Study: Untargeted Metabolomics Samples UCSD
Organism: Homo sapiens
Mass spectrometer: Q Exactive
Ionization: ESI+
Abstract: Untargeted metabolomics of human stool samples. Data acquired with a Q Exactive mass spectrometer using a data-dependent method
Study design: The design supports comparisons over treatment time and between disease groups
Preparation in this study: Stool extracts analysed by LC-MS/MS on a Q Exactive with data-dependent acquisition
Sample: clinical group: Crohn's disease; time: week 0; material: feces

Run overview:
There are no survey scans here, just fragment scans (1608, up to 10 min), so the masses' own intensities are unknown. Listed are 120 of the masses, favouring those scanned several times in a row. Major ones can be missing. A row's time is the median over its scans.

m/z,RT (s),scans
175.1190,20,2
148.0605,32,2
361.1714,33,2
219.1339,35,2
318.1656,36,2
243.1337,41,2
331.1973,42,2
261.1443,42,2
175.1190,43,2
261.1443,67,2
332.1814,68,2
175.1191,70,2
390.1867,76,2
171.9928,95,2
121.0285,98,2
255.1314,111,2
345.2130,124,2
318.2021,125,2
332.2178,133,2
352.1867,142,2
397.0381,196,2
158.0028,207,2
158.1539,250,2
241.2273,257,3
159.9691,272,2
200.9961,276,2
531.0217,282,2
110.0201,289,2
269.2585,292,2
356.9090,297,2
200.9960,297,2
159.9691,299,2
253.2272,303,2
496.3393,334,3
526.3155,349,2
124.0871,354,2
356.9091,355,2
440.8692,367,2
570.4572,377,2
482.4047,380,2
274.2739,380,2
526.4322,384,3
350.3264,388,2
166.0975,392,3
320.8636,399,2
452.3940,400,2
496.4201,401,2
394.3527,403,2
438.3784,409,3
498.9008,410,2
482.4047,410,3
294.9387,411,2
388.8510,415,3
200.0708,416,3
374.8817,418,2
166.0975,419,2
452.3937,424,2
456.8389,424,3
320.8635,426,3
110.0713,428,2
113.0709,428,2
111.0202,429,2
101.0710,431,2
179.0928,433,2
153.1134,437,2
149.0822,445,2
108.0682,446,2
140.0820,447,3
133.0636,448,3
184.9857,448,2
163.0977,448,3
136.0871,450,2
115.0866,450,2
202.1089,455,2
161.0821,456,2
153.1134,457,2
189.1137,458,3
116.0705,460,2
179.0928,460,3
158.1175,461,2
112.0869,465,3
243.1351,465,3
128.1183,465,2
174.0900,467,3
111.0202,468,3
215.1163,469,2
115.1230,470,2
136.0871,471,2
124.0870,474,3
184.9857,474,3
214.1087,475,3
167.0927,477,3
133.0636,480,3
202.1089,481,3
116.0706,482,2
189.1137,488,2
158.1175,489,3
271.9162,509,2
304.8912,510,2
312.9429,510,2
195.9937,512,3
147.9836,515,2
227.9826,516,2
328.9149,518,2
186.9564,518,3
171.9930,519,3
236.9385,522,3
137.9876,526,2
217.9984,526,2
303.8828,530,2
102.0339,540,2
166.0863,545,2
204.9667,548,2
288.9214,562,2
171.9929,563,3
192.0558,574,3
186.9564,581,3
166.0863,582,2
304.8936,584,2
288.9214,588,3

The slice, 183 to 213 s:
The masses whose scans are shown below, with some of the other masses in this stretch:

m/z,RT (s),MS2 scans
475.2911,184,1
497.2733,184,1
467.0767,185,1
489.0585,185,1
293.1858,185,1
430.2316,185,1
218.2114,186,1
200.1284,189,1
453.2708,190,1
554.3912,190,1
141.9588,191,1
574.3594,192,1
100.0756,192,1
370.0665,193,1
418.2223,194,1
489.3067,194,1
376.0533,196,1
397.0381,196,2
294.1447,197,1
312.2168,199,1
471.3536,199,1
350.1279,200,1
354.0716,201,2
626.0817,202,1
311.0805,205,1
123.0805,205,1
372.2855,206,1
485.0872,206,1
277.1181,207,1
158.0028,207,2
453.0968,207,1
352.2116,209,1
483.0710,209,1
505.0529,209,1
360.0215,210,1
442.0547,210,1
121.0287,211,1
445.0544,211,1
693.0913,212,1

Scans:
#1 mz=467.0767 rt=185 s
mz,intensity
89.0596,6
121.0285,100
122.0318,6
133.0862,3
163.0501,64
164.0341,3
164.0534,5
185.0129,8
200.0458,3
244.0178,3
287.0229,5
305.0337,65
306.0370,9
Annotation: Small ions: 89.0596 C4H9O2+. No formula scored well. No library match.

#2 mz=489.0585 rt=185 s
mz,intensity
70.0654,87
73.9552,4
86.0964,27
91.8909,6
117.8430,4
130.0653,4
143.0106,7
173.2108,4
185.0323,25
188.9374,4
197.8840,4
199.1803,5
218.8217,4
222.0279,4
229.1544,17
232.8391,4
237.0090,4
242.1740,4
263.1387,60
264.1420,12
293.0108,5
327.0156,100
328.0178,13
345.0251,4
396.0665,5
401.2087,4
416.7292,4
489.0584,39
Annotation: Small ions: 86.0964 C5H12N+, 70.0654 C4H8N+. Commonly read as 86.0964 (leucine or isoleucine immonium), 70.0654 (proline immonium), though other structures fit. No formula scored well. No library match.

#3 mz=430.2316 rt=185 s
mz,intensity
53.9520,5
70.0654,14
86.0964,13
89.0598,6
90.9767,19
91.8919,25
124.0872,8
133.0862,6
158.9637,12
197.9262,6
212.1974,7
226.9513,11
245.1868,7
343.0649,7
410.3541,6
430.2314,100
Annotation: Small ions: 133.0862 C6H13O3+, 124.0872 C6H10N3+, 89.0598 C4H9O2+, 86.0964 C5H12N+, 70.0654 C4H8N+. Commonly read as 133.0862 (polyethylene glycol unit), 89.0598 (polyethylene glycol unit), 86.0964 (leucine or isoleucine immonium), though other structures fit. No formula scored well. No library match.

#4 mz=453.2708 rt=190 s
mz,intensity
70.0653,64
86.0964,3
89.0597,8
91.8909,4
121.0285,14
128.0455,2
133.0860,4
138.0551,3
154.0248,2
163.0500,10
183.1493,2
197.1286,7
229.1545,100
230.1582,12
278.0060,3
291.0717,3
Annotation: Composition C22H37N4O6+; not identified further. Confidence 1.00.
Assigned peaks: 70.0653 = C4H8N+ | 121.0285 = C7H5O2+ | 163.0500 = C8H7N2O2+ | 197.1286 = C10H17N2O2+ | 229.1545 = C11H21N2O3+

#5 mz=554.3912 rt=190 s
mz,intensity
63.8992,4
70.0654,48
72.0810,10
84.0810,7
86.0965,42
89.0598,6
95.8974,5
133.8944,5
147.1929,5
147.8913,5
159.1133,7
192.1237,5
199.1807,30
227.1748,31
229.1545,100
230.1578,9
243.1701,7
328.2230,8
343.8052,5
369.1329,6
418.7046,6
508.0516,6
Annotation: Likely formula C28H51N5O6 ([M+H]+, ion C28H52N5O6+). Confidence 0.93.
Assigned peaks: 70.0654 = C4H8N+ | 72.0810 = C4H10N+ | 84.0810 = C5H10N+ | 86.0965 = C5H12N+ | 159.1133 = C7H15N2O2+ | 199.1807 = C11H23N2O+ | 227.1748 = C12H23N2O2+ | 229.1545 = C11H21N2O3+ | 243.1701 = C12H23N2O3+ | 328.2230 = C16H30N3O4+

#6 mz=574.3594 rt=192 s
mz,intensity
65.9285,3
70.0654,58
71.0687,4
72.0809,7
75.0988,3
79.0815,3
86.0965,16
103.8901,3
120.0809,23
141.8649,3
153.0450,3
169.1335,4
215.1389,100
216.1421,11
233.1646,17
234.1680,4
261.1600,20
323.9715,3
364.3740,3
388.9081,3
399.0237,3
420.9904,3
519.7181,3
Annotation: Best ion formula, uncertain: C30H48N5O6+. Confidence 0.65.
Assigned peaks: 70.0654 = C4H8N+ | 72.0809 = C4H10N+ | 86.0965 = C5H12N+ | 120.0809 = C8H10N+ | 215.1389 = C10H19N2O3+ | 233.1646 = C14H21N2O+ | 261.1600 = C15H21N2O2+

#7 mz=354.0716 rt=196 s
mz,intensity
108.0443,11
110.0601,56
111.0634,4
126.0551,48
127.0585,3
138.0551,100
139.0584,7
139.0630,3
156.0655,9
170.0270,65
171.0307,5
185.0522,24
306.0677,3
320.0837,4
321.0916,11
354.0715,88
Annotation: 4'-O-Demethyl pantoprazole sulfide, C15H13F2N3O3S, [M+H]+, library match (level 2). SMILES COc1c(CSc2nc3ccc(OC(F)F)cc3[nH]2)[nH]ccc1=O.
Assigned peaks: 108.0443 = C6H6NO+ | 110.0601 = C6H8NO+ | 126.0551 = C6H8NO2+ (piece *c1[nH]ccc(=O)c1OC) | 170.0270 = C7H8NO2S+ (piece *SCc1[nH]ccc(=O)c1OC) | 185.0522 = C8H7F2N2O+ (piece *c1nc2ccc(OC(F)F)cc2[nH]1) | 306.0677 = C14H10F2N3O3+ (CH4S lost) | 320.0837 = C15H12F2N3O3+ (H2S lost) | 321.0916 = C15H13F2N3O3+• | 354.0715 = C15H14F2N3O3S+ precursor

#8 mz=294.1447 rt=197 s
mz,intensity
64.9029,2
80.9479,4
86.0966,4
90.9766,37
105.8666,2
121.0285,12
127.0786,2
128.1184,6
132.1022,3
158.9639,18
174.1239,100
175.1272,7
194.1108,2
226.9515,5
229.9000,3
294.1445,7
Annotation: Small ions: 174.1239 C7H16N3O2+, 128.1184 C6H14N3+. No formula scored well. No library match.

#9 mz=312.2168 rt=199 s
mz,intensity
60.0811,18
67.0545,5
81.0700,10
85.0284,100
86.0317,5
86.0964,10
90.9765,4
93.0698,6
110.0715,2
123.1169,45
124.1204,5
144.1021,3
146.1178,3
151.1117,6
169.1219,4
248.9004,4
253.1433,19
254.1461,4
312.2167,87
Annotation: Fragments are those of a acylcarnitine. Mass fits CAR 10:2, C17H29NO4, as [M+H]+.
Assigned peaks: 60.0811 = C3H10N+ | 67.0545 = C5H7+ | 81.0700 = C6H9+ | 85.0284 = C4H5O2+ | 86.0964 = C5H12N+ | 93.0698 = C7H9+ | 123.1169 = C9H15+ (C8H15NO4 lost) | 151.1117 = C10H15O+ (C7H15NO3 lost) | 253.1433 = C14H21O4+ (C3H9N lost) | 312.2167 = C17H30NO4+ precursor

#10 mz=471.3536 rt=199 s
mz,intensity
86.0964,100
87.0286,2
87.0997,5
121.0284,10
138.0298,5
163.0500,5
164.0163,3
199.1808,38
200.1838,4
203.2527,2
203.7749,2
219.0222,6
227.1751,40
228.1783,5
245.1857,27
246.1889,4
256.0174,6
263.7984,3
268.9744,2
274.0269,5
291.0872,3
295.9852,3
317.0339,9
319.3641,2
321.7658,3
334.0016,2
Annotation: Likely formula C24H46N4O5 ([M+H]+, ion C24H47N4O5+). Confidence 0.95.
Assigned peaks: 86.0964 = C5H12N+ | 121.0284 = C7H5O2+ | 138.0298 = C5H4N3O2+ | 163.0500 = C8H7N2O2+ | 199.1808 = C11H23N2O+ | 227.1751 = C12H23N2O2+ | 245.1857 = C12H25N2O3+

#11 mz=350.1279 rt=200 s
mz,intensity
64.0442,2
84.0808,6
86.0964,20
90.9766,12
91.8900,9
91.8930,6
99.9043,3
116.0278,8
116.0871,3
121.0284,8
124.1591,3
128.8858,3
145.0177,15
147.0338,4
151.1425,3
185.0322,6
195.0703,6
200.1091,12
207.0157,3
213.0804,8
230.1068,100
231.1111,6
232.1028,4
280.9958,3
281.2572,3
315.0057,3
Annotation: Small ions: 86.0964 C5H12N+, 84.0808 C5H10N+. Commonly read as 86.0964 (leucine or isoleucine immonium), though other structures fit. No formula scored well. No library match.

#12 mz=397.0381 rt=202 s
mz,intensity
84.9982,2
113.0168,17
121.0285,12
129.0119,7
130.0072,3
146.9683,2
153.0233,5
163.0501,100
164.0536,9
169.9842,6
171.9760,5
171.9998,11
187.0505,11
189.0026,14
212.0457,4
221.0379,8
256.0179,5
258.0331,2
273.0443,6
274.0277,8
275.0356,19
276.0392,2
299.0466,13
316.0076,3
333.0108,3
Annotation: No formula scored well. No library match.

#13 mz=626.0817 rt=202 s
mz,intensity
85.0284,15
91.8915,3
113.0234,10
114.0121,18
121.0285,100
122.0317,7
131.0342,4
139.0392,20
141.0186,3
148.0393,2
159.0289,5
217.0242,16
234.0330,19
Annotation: Small ions: 139.0392 C7H7O3+, 113.0234 C5H5O3+, 85.0284 C4H5O2+. No formula scored well. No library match.

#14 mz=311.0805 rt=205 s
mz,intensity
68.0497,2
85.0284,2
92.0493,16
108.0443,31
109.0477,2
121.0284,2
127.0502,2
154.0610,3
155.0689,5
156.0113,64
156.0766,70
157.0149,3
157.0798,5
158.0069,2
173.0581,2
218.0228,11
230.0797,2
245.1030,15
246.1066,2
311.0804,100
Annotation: Putatively Sulfadimethoxine (C12H14N4O4S, [M+H]+): c1(OC)nc(NS(=O)(=O)c2ccc(N)cc2)cc(OC)n1 Alternative with the same formula: Sulfadoxine (COc1ncnc(NS(=O)(=O)c2ccc(N)cc2)c1OC).
Assigned peaks: 92.0493 = C6H6N+ | 108.0443 = C6H6NO+ | 127.0502 = C5H7N2O2+ (C7H8N2O2S lost) | 154.0610 = C6H8N3O2+ (C6H7NO2S lost) | 156.0113 = C6H6NO2S+ (C6H9N3O2 lost) | 156.0766 = C6H10N3O2+ (C6H5NO2S lost) | 218.0228 = C6H8N3O4S+ (C6H7N lost) | 245.1030 = C12H13N4O2+ (H2O2S lost) | 311.0804 = C12H15N4O4S+ precursor

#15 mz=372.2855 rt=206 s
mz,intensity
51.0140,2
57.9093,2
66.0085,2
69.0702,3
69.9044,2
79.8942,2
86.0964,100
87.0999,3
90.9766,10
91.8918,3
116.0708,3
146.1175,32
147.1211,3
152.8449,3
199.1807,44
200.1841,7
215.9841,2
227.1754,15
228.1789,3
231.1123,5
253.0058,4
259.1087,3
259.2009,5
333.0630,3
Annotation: Likely formula C19H37N3O4 ([M+H]+, ion C19H38N3O4+). Confidence 0.97.
Assigned peaks: 86.0964 = C5H12N+ | 146.1175 = C7H16NO2+ | 199.1807 = C11H23N2O+ (C8H15NO3 lost) | 227.1754 = C12H23N2O2+ (C7H15NO2 lost) | 259.2009 = C13H27N2O3+ (C6H11NO lost)

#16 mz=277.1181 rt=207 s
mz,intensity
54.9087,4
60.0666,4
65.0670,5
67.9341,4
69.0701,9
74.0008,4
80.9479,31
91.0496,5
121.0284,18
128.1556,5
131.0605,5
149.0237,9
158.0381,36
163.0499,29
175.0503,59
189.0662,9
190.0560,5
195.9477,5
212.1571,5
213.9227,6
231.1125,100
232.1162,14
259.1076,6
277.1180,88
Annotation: Likely formula C14H16N2O4 ([M+H]+, ion C14H17N2O4+). Confidence 0.81.
Assigned peaks: 69.0701 = C5H9+ | 91.0496 = C2H7N2O2+ (C12H10O2 lost) | 121.0284 = C7H5O2+ (C7H12N2O2 lost) | 131.0605 = C8H7N2+ (C6H10O4 lost) | 149.0237 = C8H5O3+ (C6H12N2O lost) | 163.0499 = C8H7N2O2+ (C6H10O2 lost) | 175.0503 = C9H7N2O2+ (C5H10O2 lost) | 189.0662 = C10H9N2O2+ (C4H8O2 lost) | 231.1125 = C13H15N2O2+ (CH2O2 lost) | 259.1076 = C14H15N2O3+ (H2O lost) | 277.1180 = C14H17N2O4+ precursor
Ranked candidates for C14H16N2O4 [M+H]+: CC(C)CC(C(=O)O)n1c(=O)[nH]c2ccccc2c1=O, p=0.10 | other, p=0.90

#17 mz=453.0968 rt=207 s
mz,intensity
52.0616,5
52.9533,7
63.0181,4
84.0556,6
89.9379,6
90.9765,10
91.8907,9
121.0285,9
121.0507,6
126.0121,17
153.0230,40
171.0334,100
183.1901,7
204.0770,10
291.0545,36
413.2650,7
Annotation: Small ions: 121.0507 C5H5N4+, 84.0556 C3H6N3+. Tentative formulas, best first: C20H17N6O5S+, score 0.12. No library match.

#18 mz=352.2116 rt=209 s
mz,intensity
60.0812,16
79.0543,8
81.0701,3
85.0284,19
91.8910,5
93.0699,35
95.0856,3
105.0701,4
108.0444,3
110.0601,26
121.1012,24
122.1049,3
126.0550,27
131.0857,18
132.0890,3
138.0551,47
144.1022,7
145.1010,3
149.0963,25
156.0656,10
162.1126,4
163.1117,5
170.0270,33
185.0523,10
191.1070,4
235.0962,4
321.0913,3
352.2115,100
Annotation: Best ion formula, uncertain: C19H30NO5+. Confidence 0.79.
Assigned peaks: 60.0812 = C3H10N+ | 79.0543 = C6H7+ | 81.0701 = C6H9+ | 85.0284 = C4H5O2+ | 93.0699 = C7H9+ | 95.0856 = C7H11+ | 105.0701 = C8H9+ | 108.0444 = C6H6NO+ | 110.0601 = C6H8NO+ | 121.1012 = C9H13+ | 126.0550 = C6H8NO2+ | 131.0857 = C10H11+ | 138.0551 = C7H8NO2+ | 144.1022 = C7H14NO2+ | 145.1010 = C11H13+ | 149.0963 = C10H13O+ | 156.0656 = C7H10NO3+ (C12H20O2 lost) | 162.1126 = C7H16NO3+ (C12H14O2 lost) | 163.1117 = C11H15O+ (C8H15NO4 lost) | 191.1070 = C12H15O2+ (C7H15NO3 lost) | 235.0962 = C13H15O4+ (C6H15NO lost) | 352.2115 = C19H30NO5+ precursor

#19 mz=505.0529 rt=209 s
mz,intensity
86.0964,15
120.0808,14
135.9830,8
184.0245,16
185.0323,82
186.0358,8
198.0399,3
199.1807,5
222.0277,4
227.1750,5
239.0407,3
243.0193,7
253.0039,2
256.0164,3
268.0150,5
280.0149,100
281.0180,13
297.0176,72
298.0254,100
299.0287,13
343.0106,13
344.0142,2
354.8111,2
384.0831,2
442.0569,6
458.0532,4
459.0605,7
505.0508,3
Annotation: Small ions: 120.0808 C8H10N+, 86.0964 C5H12N+. Commonly read as 86.0964 (leucine or isoleucine immonium), though other structures fit. No formula scored well. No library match.

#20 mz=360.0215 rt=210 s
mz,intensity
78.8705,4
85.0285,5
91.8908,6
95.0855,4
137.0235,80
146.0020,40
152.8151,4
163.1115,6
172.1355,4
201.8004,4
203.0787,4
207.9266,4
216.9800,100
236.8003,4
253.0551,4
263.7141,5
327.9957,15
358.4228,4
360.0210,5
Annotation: Mass differences fit CH4O to 327.9957. Small ions: 85.0285 C4H5O2+. No formula scored well. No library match.

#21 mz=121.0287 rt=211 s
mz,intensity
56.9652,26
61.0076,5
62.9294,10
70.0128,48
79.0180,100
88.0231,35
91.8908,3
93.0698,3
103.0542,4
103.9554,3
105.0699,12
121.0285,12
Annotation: Best ion formula, uncertain: C7H5O2+. May be an in-source fragment. Some main peaks are unassigned, so the spectrum may be mixed.

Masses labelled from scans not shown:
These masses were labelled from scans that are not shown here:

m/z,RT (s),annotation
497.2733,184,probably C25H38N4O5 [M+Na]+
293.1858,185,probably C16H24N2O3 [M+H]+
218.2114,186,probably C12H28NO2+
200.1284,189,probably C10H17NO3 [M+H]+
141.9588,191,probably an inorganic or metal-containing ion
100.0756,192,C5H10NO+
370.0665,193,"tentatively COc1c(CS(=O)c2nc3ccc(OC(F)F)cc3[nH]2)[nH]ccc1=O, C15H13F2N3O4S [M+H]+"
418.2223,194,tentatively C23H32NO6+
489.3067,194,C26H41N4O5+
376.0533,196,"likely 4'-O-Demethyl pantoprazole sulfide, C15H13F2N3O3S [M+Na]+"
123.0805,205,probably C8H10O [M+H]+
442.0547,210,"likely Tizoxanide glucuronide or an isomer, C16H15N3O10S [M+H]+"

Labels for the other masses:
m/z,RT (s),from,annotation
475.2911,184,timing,probably [M+H]+ of the molecule that gives 497.2733 (C25H38N4O5)
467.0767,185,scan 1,unknown
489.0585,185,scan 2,unknown
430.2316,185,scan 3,unknown
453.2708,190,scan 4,C22H37N4O6+
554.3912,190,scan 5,probably C28H51N5O6 [M+H]+
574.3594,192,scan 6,tentatively C30H48N5O6+
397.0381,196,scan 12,unknown
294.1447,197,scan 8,unknown
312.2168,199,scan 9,"CAR 10:2, C17H29NO4 [M+H]+"
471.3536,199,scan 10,probably C24H46N4O5 [M+H]+
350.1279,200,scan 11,unknown
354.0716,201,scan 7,"putatively 4'-O-Demethyl pantoprazole sulfide, C15H13F2N3O3S [M+H]+"
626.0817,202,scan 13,unknown
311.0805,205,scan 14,"putatively Sulfadimethoxine or an isomer, C12H14N4O4S [M+H]+, often an added standard"
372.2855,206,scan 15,probably C19H37N3O4 [M+H]+
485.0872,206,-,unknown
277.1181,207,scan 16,probably C14H16N2O4 [M+H]+
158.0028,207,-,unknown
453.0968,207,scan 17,unknown
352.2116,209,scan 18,tentatively C19H30NO5+
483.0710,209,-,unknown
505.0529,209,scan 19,unknown
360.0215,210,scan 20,unknown
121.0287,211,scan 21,tentatively C7H5O2+ (the spectrum may be mixed)
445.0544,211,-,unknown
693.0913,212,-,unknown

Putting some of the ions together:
- At 184 s, 2 masses probably come from one molecule, C25H38N4O5: 497.2733 [M+Na]+ and 475.2911 [M+H]+.